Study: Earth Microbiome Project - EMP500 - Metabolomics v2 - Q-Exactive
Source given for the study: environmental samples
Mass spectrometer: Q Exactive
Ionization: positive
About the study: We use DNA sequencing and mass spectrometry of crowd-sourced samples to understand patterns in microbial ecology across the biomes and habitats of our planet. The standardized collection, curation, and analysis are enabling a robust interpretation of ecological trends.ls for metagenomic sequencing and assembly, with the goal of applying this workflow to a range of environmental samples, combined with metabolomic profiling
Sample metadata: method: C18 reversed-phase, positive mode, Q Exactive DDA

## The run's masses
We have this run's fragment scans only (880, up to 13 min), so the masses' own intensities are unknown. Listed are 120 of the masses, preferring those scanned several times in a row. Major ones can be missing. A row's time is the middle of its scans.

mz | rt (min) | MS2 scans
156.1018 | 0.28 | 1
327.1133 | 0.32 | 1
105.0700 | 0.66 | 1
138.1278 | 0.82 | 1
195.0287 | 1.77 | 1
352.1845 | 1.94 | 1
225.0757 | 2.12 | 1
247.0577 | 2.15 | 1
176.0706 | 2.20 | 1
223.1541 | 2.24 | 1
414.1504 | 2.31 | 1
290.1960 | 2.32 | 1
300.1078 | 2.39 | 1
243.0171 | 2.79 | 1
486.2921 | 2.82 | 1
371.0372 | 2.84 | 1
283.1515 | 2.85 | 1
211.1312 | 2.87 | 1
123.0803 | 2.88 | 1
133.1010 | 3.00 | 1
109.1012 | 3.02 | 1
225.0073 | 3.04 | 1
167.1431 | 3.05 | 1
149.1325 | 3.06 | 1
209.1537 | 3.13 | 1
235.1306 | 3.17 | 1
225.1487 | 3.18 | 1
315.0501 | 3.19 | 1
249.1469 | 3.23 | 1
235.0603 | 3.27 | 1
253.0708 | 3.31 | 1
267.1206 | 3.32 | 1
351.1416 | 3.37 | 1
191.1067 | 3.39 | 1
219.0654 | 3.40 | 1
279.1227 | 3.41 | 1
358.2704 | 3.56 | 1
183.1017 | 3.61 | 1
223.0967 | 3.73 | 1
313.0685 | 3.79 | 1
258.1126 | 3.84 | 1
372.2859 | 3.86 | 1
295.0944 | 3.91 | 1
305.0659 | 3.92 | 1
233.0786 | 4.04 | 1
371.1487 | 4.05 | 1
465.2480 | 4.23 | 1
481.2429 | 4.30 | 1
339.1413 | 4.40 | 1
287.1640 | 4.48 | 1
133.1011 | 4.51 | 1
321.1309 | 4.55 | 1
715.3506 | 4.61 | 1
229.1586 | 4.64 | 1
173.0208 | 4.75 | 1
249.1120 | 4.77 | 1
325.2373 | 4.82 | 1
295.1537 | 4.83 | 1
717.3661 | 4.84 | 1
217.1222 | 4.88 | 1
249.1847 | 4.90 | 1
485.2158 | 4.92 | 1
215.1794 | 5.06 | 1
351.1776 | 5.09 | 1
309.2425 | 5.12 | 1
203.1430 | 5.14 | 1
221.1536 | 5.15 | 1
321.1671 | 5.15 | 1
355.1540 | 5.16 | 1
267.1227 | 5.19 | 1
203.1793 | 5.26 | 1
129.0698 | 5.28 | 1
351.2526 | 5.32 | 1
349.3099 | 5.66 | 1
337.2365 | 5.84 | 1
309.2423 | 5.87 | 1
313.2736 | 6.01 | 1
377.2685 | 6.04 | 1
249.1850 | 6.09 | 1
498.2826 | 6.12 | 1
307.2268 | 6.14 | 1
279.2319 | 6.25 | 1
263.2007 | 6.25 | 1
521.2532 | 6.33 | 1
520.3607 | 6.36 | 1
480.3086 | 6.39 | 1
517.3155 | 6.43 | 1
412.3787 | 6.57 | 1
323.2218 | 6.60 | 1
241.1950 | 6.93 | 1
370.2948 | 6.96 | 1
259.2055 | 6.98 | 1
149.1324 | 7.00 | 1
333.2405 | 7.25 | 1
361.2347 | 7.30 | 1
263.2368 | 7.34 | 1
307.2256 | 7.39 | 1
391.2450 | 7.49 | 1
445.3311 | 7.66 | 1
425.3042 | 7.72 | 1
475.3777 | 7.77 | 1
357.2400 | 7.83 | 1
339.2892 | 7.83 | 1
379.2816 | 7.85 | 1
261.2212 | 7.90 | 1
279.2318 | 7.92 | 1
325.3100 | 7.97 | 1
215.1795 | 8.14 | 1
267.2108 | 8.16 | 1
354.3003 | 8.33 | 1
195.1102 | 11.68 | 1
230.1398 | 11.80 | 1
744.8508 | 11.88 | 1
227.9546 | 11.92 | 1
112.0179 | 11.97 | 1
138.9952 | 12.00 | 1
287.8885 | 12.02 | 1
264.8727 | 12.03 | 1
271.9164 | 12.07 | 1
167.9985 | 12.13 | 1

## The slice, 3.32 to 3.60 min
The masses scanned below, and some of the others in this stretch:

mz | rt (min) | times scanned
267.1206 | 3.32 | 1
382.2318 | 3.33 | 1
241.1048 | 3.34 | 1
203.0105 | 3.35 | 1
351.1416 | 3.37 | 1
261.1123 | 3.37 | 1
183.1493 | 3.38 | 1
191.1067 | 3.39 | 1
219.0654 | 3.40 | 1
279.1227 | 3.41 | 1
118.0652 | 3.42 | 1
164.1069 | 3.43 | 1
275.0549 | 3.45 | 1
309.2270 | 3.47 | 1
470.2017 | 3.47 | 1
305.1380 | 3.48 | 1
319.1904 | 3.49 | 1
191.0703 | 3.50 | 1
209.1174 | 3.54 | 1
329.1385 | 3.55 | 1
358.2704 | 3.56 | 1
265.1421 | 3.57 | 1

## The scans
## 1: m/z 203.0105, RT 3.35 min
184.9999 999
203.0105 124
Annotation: The ion is C9H8KO3+. This ion alone may not settle the call. Estimated probability 0.92.
Annotated peaks:
203.0105 C9H8KO3+ precursor
184.9999 C9H6KO2+ (loss of H2O)

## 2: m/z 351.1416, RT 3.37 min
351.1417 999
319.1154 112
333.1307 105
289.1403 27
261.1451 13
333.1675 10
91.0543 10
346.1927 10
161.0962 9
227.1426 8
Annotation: C16H24NaO7+; most likely C16H24O7 as [M+Na]+. No structure assigned. Estimated probability 0.99.
Annotated peaks:
351.1417 C16H24NaO7+ precursor
333.1307 C16H22NaO6+ (loss of H2O)
319.1154 C15H20NaO6+ (loss of CH4O)
289.1403 C15H22NaO4+ (loss of CH2O3)
261.1451 C14H22NaO3+ (loss of C2H2O4)
161.0962 C11H13O+ (loss of C5H11NaO6)
91.0543 C7H7+

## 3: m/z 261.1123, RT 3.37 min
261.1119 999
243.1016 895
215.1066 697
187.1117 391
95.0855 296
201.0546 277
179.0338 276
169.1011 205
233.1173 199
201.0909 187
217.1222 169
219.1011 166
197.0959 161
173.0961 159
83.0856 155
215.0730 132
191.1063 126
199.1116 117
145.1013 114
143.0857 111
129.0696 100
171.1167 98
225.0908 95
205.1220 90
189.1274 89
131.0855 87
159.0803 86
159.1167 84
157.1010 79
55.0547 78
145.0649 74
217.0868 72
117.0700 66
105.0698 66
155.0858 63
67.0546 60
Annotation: The ion is C15H17O4+. Estimated probability 1.00.
Annotated peaks:
261.1119 C15H17O4+ precursor
243.1016 C15H15O3+ (loss of H2O)
233.1173 C14H17O3+ (loss of CO)
225.0908 C15H13O2+ (loss of 2 H2O)
219.1011 C13H15O3+ (loss of C2H2O)
217.1222 C14H17O2+ (loss of CO2)
217.0868 C13H13O3+ (loss of C2H4O)
215.1066 C14H15O2+ (loss of CH2O2)
205.1220 C13H17O2+ (loss of C2O2)
201.0909 C13H13O2+ (loss of C2H4O2)
201.0546 C12H9O3+ (loss of C3H8O)
199.1116 C14H15O+ (loss of CH2O3)
197.0959 C14H13O+ (loss of CH2O2 + H2O)
191.1063 C12H15O2+ (loss of C3H2O2)
189.1274 C13H17O+ (loss of C2O3)
187.1117 C13H15O+ (loss of C2H2O3)
179.0338 C9H7O4+ (loss of C6H10)
173.0961 C12H13O+ (loss of C3H4O3)
171.1167 C13H15+ (loss of C2H2O4)
169.1011 C13H13+ (loss of C2H4O4)
159.1167 C12H15+ (loss of C3H2O4)
159.0803 C11H11O+ (loss of C4H6O3)
157.1010 C12H13+ (loss of C3H4O4)
155.0858 C12H11+ (loss of C3H6O4)
145.1013 C11H13+ (loss of C4H4O4)
145.0649 C10H9O+ (loss of C5H8O3)
143.0857 C11H11+ (loss of C4H6O4)
131.0855 C10H11+ (loss of C5H6O4)
129.0696 C10H9+ (loss of C5H8O4)
117.0700 C9H9+ (loss of C6H8O4)
105.0698 C8H9+ (loss of C7H8O4)
95.0855 C7H11+ (loss of C8H6O4)
83.0856 C6H11+ (loss of C9H6O4)
67.0546 C5H7+ (loss of C10H10O4)
55.0547 C4H7+

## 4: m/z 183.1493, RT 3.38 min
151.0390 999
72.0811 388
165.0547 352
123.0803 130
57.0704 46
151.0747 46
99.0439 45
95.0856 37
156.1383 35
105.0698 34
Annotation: The ion is C10H19N2O+. This scan alone may not settle the call. Much of the strong signal is not assigned to this ion.

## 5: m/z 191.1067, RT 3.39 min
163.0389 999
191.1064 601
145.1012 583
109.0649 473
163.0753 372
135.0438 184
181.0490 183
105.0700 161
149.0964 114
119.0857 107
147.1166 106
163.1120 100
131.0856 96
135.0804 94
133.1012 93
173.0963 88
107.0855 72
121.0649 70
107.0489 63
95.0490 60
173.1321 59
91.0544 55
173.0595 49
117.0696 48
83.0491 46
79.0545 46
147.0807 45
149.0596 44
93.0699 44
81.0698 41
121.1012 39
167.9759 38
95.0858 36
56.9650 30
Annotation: The ion is C12H15O2+. Estimated probability 1.00.
Annotated peaks:
191.1064 C12H15O2+ precursor
173.0963 C12H13O+ (loss of H2O)
163.1120 C11H15O+ (loss of CO)
163.0753 C10H11O2+ (loss of C2H4)
149.0964 C10H13O+ (loss of C2H2O)
149.0596 C9H9O2+ (loss of C3H6)
147.1166 C11H15+ (loss of CO2)
147.0807 C10H11O+ (loss of C2H4O)
145.1012 C11H13+ (loss of CH2O2)
135.0804 C9H11O+ (loss of C3H4O)
135.0438 C8H7O2+ (loss of C4H8)
133.1012 C10H13+ (loss of C2H2O2)
131.0856 C10H11+ (loss of C2H4O2)
121.0649 C8H9O+ (loss of C4H6O)
119.0857 C9H11+ (loss of C3H4O2)
117.0696 C9H9+ (loss of C3H6O2)
109.0649 C7H9O+ (loss of C5H6O)
107.0855 C8H11+ (loss of C4H4O2)
107.0489 C7H7O+ (loss of C5H8O)
105.0700 C8H9+ (loss of C4H6O2)
95.0490 C6H7O+ (loss of C6H8O)
93.0699 C7H9+ (loss of C5H6O2)
91.0544 C7H7+ (loss of C5H8O2)
83.0491 C5H7O+ (loss of C7H8O)
81.0698 C6H9+ (loss of C6H6O2)
79.0545 C6H7+ (loss of C6H8O2)

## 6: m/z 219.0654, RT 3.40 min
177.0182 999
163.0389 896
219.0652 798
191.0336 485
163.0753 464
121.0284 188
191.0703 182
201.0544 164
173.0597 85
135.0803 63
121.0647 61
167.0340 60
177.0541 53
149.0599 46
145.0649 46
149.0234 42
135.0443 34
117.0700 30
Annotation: The ion is C12H11O4+. Estimated probability 0.99.
Annotated peaks:
219.0652 C12H11O4+ precursor
201.0544 C12H9O3+ (loss of H2O)
191.0703 C11H11O3+ (loss of CO)
191.0336 C10H7O4+ (loss of C2H4)
177.0541 C10H9O3+ (loss of C2H2O)
177.0182 C9H5O4+ (loss of C3H6)
173.0597 C11H9O2+ (loss of CH2O2)
167.0340 C8H7O4+ (loss of C4H4)
163.0753 C10H11O2+ (loss of C2O2)
163.0389 C9H7O3+ (loss of C3H4O)
149.0599 C9H9O2+ (loss of C3H2O2)
149.0234 C8H5O3+ (loss of C4H6O)
145.0649 C10H9O+ (loss of C2H2O3)
135.0803 C9H11O+ (loss of C3O3)
121.0647 C8H9O+ (loss of C4H2O3)
121.0284 C7H5O2+ (loss of C5H6O2)

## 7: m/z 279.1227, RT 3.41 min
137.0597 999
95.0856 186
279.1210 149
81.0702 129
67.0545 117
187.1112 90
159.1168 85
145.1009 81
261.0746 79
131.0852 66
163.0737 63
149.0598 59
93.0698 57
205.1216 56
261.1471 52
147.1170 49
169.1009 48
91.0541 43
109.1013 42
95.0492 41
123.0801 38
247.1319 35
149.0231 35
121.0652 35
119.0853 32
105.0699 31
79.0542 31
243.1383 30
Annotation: The ion is C15H19O5+. Estimated probability 0.99.
Annotated peaks:
279.1210 C15H19O5+ precursor
205.1216 C13H17O2+ (loss of C2H2O3)
187.1112 C13H15O+ (loss of C2H4O4)
169.1009 C13H13+ (loss of C2H6O5)
159.1168 C12H15+ (loss of C3H4O5)
149.0598 C9H9O2+ (loss of C6H10O3)
147.1170 C11H15+ (loss of C4H4O5)
145.1009 C11H13+ (loss of C4H6O5)
137.0597 C8H9O2+ (loss of C7H10O3)
131.0852 C10H11+ (loss of C5H8O5)
109.1013 C8H13+ (loss of C7H6O5)
95.0856 C7H11+ (loss of C8H8O5)
95.0492 C6H7O+ (loss of C9H12O4)
93.0698 C7H9+ (loss of C8H10O5)
91.0541 C7H7+ (loss of C8H12O5)
81.0702 C6H9+ (loss of C9H10O5)
67.0545 C5H7+

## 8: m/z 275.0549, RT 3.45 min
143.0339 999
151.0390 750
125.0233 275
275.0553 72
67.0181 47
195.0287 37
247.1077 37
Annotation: The ion is C14H11O6+. Estimated probability 0.96.
Annotated peaks:
275.0553 C14H11O6+ precursor
151.0390 C8H7O3+ (loss of C6H4O3)
143.0339 C6H7O4+ (loss of C8H4O2)
125.0233 C6H5O3+ (loss of C8H6O3)
67.0181 C4H3O+

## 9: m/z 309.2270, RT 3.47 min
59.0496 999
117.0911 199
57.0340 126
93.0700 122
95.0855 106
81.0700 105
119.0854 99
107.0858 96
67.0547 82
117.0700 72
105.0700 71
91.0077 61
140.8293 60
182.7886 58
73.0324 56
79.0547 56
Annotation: C15H33O6+; most likely C15H32O6 as [M+H]+. No structure assigned. Estimated probability 0.95. Likely class: Organooxygen compounds.
Annotated peaks:
119.0854 C9H11+
117.0911 C6H13O2+ (loss of C9H20O4)
117.0700 C9H9+
107.0858 C8H11+
105.0700 C8H9+
95.0855 C7H11+
93.0700 C7H9+
81.0700 C6H9+
79.0547 C6H7+
67.0547 C5H7+
59.0496 C3H7O+
57.0340 C3H5O+

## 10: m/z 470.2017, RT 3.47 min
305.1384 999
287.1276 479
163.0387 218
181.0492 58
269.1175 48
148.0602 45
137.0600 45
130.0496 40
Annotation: Best ion formula, uncertain: C22H32NO10+. Estimated probability 0.71.
Annotated peaks:
305.1384 C17H21O5+ (loss of C5H11NO5)
287.1276 C17H19O4+ (loss of C5H13NO6)
181.0492 C9H9O4+
163.0387 C9H7O3+
137.0600 C8H9O2+

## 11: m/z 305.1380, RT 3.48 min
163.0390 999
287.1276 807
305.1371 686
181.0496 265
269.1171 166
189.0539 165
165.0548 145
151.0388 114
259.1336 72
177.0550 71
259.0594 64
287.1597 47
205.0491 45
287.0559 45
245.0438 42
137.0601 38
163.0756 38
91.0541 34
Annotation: The ion is C17H21O5+. Estimated probability 0.98.
Annotated peaks:
305.1371 C17H21O5+ precursor
287.1276 C17H19O4+ (loss of H2O)
269.1171 C17H17O3+ (loss of 2 H2O)
259.1336 C16H19O3+ (loss of CH2O2)
205.0491 C11H9O4+ (loss of C6H12O)
189.0539 C11H9O3+ (loss of C6H12O2)
181.0496 C9H9O4+ (loss of C8H12O)
177.0550 C10H9O3+ (loss of C7H12O2)
165.0548 C9H9O3+ (loss of C8H12O2)
163.0390 C9H7O3+ (loss of C8H14O2)
151.0388 C8H7O3+ (loss of C9H14O2)

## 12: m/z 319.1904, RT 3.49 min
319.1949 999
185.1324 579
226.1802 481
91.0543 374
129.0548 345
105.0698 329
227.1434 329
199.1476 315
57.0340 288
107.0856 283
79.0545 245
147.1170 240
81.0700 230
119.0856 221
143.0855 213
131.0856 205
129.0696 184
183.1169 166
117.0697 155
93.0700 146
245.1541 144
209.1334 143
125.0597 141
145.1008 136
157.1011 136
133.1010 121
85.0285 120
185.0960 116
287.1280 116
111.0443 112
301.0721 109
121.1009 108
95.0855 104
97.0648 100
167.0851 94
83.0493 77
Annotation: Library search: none. No confident formula. By mass alone: 157.1011 C12H13+, 147.1170 C11H15+, 145.1008 C11H13+, 143.0855 C11H11+, 133.1010 C10H13+, 131.0856 C10H11+, 129.0696 C10H9+, 129.0548 C6H9O3+, 125.0597 C7H9O2+, 119.0856 C9H11+, 117.0697 C9H9+, 111.0443 C6H7O2+, 107.0856 C8H11+, 105.0698 C8H9+, 97.0648 C6H9O+, 95.0855 C7H11+, 93.0700 C7H9+, 91.0543 C7H7+, 85.0285 C4H5O2+, 83.0493 C5H7O+, 81.0700 C6H9+, 79.0545 C6H7+, 57.0340 C3H5O+. Possible markers: 91.0543 (benzyl or tropylium).

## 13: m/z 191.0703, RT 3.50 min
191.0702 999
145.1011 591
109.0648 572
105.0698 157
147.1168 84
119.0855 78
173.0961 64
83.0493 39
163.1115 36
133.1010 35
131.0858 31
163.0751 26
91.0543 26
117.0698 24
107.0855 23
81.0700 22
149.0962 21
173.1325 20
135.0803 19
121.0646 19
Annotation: Best ion formula, uncertain: C11H11O3+. Estimated probability 0.82.
Annotated peaks:
191.0702 C11H11O3+ precursor
163.0751 C10H11O2+ (loss of CO)
119.0855 C9H11+ (loss of C2O3)
117.0698 C9H9+ (loss of C2H2O3)
109.0648 C7H9O+ (loss of C4H2O2)
105.0698 C8H9+ (loss of C3H2O3)
91.0543 C7H7+ (loss of C4H4O3)
83.0493 C5H7O+ (loss of C6H4O2)

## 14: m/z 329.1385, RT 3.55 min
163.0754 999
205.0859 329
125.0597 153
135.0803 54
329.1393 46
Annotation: The ion is C19H21O5+. Estimated probability 0.99.
Annotated peaks:
329.1393 C19H21O5+ precursor
205.0859 C12H13O3+ (loss of C7H8O2)
163.0754 C10H11O2+ (loss of C9H10O3)
135.0803 C9H11O+ (loss of C10H10O4)
125.0597 C7H9O2+

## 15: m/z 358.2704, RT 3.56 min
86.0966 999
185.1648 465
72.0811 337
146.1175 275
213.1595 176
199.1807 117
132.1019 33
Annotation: C18H36N3O4+; most likely C18H35N3O4 as [M+H]+. No structure assigned. Estimated probability 0.99. Likely class: Polypeptides.
Annotated peaks:
213.1595 C11H21N2O2+ (loss of C7H15NO2)
199.1807 C11H23N2O+ (loss of C7H13NO3)
185.1648 C10H21N2O+ (loss of C8H15NO3)
146.1175 C7H16NO2+
86.0966 C5H12N+
72.0811 C4H10N+

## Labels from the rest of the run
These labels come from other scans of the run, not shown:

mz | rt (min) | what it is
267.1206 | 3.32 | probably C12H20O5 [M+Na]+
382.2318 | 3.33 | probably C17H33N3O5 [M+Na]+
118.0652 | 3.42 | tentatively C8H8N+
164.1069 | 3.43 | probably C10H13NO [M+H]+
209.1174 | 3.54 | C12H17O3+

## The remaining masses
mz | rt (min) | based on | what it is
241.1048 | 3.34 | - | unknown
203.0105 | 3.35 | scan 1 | probably C9H8KO3+
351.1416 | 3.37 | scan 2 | probably C16H24O7 [M+Na]+
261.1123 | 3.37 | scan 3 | C15H17O4+
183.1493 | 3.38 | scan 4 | probably C10H19N2O+ (the spectrum may be mixed)
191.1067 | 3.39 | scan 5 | C12H15O2+
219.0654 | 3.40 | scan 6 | C12H11O4+
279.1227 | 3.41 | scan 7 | C15H19O5+
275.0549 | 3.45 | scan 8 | C14H11O6+
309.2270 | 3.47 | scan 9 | probably C15H32O6 [M+H]+
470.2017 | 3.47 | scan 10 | tentatively C22H32NO10+
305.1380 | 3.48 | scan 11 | C17H21O5+
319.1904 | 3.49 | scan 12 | unknown
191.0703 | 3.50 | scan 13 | tentatively C11H11O3+
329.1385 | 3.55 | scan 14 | C19H21O5+
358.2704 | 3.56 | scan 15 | probably C18H35N3O4 [M+H]+
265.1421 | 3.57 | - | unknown